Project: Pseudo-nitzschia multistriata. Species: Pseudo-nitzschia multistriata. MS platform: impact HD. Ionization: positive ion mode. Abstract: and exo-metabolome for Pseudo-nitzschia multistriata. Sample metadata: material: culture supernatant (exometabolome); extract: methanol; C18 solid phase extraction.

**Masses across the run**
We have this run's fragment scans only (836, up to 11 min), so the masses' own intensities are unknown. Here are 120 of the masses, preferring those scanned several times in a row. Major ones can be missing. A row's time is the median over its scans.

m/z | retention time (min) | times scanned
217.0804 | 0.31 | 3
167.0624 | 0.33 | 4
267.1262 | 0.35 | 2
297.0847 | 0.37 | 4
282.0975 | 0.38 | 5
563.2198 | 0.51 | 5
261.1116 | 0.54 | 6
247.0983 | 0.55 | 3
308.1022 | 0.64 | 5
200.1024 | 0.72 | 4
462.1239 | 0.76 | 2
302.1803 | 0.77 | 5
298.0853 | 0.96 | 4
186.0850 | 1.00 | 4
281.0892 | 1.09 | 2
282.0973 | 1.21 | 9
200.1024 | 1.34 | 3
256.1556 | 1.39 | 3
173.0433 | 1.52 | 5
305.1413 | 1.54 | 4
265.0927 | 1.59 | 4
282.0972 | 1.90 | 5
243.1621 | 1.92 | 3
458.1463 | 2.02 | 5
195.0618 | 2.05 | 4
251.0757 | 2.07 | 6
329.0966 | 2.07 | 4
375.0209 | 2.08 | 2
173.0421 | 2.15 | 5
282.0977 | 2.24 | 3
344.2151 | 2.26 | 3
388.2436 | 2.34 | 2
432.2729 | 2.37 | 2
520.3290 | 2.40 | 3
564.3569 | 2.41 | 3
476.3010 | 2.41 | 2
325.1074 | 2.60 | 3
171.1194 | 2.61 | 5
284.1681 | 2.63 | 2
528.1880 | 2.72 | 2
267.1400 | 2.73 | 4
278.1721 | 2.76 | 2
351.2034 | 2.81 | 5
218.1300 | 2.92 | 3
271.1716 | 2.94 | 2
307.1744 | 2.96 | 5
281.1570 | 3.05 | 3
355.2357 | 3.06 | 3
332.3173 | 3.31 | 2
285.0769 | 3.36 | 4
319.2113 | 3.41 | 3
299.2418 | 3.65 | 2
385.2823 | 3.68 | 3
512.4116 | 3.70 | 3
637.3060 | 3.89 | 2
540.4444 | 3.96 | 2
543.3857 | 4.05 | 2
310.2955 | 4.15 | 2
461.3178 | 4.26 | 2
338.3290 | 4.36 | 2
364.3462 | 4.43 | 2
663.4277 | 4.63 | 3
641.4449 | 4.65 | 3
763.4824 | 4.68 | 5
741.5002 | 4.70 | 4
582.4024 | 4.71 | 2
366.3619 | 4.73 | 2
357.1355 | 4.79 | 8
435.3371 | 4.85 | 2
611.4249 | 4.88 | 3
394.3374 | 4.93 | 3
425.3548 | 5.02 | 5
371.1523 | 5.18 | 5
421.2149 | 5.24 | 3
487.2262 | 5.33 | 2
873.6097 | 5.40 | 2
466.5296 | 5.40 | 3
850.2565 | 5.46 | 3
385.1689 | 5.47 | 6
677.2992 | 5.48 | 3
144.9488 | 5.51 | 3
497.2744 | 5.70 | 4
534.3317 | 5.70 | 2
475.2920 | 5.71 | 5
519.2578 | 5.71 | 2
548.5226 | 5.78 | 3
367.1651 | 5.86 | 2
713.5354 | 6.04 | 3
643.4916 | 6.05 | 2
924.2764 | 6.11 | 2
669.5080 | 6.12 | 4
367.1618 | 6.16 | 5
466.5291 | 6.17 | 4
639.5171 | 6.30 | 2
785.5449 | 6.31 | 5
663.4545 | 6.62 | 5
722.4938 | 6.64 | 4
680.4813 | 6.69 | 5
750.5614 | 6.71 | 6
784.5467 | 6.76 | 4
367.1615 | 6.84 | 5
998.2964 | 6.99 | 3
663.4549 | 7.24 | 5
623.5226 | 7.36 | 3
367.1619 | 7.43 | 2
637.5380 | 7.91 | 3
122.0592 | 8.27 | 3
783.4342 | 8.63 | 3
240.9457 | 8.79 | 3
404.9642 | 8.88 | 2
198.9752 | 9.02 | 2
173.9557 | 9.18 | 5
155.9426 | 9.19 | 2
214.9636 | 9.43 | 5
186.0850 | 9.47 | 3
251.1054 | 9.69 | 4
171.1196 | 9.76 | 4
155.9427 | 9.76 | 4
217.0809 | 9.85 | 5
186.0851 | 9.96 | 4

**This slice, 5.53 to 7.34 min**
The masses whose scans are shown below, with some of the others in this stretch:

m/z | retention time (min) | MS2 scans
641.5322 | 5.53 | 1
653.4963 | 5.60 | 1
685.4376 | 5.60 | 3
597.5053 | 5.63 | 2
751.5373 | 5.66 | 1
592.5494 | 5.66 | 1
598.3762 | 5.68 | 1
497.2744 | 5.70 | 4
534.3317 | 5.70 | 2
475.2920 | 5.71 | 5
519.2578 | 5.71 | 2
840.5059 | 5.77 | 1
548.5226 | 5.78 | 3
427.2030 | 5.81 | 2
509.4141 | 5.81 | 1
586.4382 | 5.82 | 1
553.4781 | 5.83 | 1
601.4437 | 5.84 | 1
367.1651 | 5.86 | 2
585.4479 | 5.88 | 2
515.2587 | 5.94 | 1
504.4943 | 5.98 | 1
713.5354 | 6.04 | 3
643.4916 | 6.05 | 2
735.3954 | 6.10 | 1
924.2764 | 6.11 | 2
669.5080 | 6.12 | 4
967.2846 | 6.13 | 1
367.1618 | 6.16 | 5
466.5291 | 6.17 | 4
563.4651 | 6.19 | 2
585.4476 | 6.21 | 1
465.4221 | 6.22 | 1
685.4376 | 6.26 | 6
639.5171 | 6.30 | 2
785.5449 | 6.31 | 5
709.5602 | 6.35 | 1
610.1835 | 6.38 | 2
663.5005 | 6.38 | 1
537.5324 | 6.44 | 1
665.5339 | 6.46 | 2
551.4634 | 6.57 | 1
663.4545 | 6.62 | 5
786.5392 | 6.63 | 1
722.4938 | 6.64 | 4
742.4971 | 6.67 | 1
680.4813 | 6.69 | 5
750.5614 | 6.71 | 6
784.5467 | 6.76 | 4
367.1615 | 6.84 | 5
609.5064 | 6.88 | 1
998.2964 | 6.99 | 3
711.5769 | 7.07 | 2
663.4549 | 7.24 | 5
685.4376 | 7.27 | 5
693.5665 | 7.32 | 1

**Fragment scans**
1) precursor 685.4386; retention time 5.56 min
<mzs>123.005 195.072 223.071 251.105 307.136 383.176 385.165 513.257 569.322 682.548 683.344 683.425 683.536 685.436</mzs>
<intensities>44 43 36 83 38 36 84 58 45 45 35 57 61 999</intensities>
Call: Best ion formula, uncertain: C42H63NaO4P+. Another ion of the same compound would help confirm this.

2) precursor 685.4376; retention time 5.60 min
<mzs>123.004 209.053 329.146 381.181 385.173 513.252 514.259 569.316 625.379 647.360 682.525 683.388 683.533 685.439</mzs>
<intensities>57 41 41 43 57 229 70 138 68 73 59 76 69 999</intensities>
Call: Composition C42H63NaO4P+; not identified further. Another ion of the same compound would help confirm this.

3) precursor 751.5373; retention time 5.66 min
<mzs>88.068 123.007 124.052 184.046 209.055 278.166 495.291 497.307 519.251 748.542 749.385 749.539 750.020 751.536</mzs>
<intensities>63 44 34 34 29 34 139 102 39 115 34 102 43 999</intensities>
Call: No formula scored well. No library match.

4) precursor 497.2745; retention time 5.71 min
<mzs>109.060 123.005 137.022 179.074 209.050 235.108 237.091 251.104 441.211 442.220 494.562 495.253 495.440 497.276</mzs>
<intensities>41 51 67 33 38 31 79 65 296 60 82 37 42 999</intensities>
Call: Mass differences fit C4H8 to 441.211. No formula scored well. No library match.

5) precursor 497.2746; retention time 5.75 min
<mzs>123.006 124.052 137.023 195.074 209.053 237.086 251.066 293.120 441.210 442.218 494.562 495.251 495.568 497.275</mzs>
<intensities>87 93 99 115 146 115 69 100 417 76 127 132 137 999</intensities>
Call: Mass differences fit C4H8 to 441.210. Small ions: 137.023 C7H5O3+. No formula scored well. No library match.

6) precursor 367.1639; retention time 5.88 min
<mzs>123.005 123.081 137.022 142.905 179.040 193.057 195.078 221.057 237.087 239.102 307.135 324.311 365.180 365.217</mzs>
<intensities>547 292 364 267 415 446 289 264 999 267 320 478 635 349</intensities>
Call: Small ions: 123.081 C8H11O+. No formula scored well. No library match.

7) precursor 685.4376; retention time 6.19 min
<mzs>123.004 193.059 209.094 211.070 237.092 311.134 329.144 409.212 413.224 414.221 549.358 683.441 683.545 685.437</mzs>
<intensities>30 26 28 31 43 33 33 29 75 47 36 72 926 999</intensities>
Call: Composition C42H63NaO4P+; not identified further. Another ion of the same compound would help confirm this.

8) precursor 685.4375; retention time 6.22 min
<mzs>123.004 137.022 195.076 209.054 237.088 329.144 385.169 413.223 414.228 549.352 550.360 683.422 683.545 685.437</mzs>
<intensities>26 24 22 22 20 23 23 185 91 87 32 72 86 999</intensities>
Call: Best ion formula, uncertain: C42H63NaO4P+. Another ion of the same compound would help confirm this.

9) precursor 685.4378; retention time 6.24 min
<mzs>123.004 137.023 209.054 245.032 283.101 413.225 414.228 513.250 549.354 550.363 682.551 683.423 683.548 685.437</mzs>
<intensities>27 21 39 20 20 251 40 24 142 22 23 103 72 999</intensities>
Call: Best ion formula, uncertain: C42H63NaO4P+. Another ion of the same compound would help confirm this.

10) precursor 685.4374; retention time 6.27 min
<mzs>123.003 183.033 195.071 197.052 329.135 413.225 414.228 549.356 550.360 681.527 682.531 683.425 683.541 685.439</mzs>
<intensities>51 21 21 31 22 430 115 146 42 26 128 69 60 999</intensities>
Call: Best ion formula, uncertain: C42H63NaO4P+. Another ion of the same compound would help confirm this.

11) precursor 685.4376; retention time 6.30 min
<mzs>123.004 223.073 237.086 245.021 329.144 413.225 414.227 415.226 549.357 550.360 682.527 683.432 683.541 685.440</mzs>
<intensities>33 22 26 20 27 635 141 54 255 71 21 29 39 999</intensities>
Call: Best ion formula, uncertain: C42H63NaO4P+. Another ion of the same compound would help confirm this.
Annotated peaks:
  413.225 C25H34O3P+
  685.440 C42H63NaO4P+ (precursor)

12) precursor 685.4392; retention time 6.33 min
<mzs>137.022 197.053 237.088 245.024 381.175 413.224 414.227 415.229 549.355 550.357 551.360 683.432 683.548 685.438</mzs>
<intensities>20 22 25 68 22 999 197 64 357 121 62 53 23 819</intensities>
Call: Tentatively Tris(2,4-di-tert-butylphenyl)phosphate, CC(C)(C)c1ccc(OP(=O)(Oc2ccc(C(C)(C)C)cc2C(C)(C)C)Oc2ccc(C(C)(C)C)cc2C(C)(C)C)c(C(C)(C)C)c1 (C42H63O4P, [M+Na]+). Another ion of the same compound would help confirm this.
Annotated peaks:
  413.224 C25H34O3P+
  685.438 C42H63NaO4P+ (precursor)

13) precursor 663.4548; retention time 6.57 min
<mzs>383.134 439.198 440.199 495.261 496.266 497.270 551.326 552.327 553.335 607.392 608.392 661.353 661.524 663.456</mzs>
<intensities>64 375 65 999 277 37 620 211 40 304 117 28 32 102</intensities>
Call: Composition C42H64O4P+; not identified further. A better scan would help confirm this. Some main peaks are unassigned, so the spectrum may be mixed.

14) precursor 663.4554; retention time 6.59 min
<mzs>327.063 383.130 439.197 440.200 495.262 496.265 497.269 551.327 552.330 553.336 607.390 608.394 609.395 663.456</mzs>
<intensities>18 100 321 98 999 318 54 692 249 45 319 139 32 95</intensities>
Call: Composition C42H64O4P+; not identified further. A better scan would help confirm this.

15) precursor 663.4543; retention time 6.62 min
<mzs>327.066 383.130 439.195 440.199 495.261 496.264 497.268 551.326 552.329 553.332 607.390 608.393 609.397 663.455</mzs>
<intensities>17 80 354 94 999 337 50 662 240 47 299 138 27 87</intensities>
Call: Composition C42H64O4P+; not identified further. A better scan would help confirm this. Some main peaks are unassigned, so the spectrum may be mixed.

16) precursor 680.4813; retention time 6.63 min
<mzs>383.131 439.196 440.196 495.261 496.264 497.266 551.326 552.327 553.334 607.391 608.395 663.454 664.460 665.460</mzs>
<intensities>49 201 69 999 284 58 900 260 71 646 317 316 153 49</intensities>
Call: Best ion formula, uncertain: C42H67NO4P+. Another ion of the same compound would help confirm this.

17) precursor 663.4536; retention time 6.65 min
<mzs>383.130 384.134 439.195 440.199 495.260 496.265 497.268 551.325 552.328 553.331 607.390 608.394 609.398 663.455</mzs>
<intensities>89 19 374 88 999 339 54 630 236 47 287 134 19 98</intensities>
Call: Composition C42H64O4P+; not identified further. A better scan would help confirm this. Some main peaks are unassigned, so the spectrum may be mixed.

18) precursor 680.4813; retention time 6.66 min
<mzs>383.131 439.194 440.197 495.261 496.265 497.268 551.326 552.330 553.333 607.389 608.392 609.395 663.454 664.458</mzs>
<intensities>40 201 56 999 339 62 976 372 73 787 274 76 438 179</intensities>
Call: Best ion formula, uncertain: C42H67NO4P+.

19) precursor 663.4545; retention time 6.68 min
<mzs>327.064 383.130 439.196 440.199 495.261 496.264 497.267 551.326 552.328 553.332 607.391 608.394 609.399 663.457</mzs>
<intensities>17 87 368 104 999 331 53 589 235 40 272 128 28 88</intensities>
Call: Composition C42H64O4P+; not identified further. A better scan would help confirm this.

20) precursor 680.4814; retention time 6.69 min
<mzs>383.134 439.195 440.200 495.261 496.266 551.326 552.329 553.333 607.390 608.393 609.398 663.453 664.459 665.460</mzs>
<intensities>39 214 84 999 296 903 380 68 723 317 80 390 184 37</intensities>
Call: Best ion formula, uncertain: C42H67NO4P+.

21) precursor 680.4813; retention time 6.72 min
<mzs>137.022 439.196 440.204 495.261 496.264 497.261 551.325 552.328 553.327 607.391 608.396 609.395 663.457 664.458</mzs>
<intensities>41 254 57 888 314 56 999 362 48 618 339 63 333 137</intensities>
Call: Best ion formula, uncertain: C42H67NO4P+. A better scan would help confirm this.

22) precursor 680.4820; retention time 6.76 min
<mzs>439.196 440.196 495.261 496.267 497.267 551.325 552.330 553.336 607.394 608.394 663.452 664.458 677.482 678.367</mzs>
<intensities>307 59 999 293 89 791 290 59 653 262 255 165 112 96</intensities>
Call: Best ion formula, uncertain: C42H67NO4P+. A better scan would help confirm this.

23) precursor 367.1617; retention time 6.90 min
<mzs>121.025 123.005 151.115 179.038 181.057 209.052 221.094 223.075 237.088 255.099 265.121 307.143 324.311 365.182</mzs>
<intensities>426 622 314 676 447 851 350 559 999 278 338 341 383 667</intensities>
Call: No formula scored well. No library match.

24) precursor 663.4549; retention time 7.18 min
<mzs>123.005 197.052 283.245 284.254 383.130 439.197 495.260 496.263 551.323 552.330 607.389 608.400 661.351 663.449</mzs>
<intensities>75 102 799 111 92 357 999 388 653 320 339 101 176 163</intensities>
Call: Composition C42H64O4P+; not identified further. Some main peaks are unassigned, so the spectrum may be mixed.

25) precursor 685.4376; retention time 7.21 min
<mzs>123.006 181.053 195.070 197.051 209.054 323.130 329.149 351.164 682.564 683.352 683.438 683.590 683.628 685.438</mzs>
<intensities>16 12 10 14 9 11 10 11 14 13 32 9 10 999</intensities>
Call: Composition C42H63NaO4P+; not identified further. Another ion of the same compound would help confirm this.

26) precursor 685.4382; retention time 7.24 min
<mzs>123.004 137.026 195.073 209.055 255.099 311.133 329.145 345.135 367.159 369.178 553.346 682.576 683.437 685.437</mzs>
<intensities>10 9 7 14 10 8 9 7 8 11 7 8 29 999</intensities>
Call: Best ion formula, uncertain: C42H63NaO4P+. Another ion of the same compound would help confirm this.

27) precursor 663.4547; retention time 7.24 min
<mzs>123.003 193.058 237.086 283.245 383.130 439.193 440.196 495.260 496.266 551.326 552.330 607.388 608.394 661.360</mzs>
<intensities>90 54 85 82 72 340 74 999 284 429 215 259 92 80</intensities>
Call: Composition C42H64O4P+; not identified further. A better scan would help confirm this. Some main peaks are unassigned, so the spectrum may be mixed.

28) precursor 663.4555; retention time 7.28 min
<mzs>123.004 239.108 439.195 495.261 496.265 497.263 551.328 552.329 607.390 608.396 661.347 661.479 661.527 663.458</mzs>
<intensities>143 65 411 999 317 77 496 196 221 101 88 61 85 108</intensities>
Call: Composition C42H64O4P+; not identified further. A better scan would help confirm this. Some main peaks are unassigned, so the spectrum may be mixed.

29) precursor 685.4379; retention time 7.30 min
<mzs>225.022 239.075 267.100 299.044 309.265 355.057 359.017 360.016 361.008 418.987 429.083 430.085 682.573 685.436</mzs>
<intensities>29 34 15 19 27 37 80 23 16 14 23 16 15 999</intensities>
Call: Composition C42H63NaO4P+; not identified further. Another ion of the same compound would help confirm this.

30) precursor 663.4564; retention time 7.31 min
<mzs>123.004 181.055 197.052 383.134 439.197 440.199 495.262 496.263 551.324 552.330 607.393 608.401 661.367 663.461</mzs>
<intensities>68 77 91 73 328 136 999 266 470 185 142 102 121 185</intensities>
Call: Composition C42H64O4P+; not identified further. A better scan would help confirm this.

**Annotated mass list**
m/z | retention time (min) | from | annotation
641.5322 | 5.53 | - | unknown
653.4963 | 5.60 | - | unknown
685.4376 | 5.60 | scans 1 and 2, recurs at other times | tentatively C42H63NaO4P+ (perhaps background, or a peak's tail)
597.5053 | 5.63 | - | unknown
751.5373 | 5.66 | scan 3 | unknown
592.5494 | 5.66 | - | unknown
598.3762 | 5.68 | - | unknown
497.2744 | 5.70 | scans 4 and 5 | unknown
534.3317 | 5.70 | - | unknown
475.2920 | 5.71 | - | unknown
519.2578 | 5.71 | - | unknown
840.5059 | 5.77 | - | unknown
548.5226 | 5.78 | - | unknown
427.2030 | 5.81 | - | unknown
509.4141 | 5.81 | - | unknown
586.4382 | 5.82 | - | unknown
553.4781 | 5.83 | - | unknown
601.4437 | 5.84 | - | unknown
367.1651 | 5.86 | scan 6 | unknown
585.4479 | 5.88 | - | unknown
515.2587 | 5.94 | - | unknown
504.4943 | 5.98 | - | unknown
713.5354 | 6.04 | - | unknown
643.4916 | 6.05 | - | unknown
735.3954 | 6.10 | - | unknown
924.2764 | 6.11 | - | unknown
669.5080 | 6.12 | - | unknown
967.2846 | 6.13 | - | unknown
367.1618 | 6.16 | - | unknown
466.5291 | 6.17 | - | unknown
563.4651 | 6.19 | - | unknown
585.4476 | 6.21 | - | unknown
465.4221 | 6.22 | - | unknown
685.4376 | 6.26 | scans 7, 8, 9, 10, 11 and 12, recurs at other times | tentatively Tris(2,4-di-tert-butylphenyl)phosphate, C42H63O4P [M+Na]+, usually a lab contaminant (perhaps background, or a peak's tail)
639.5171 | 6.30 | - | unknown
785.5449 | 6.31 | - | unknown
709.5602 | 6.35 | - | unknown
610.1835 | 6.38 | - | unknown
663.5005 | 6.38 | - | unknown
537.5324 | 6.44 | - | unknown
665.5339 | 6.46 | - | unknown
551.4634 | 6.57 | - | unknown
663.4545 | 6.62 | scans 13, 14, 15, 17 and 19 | probably C42H64O4P+ (the spectrum may be mixed)
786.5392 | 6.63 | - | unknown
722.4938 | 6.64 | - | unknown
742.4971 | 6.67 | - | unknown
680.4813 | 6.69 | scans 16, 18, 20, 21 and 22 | tentatively C42H67NO4P+
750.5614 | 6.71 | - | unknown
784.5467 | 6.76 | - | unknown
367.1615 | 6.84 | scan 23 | unknown
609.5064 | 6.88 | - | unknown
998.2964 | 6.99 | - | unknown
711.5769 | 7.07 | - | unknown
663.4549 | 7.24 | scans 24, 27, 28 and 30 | probably C42H64O4P+ (the spectrum may be mixed)
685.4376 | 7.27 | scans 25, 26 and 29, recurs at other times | probably C42H63NaO4P+ (perhaps background, or a peak's tail)
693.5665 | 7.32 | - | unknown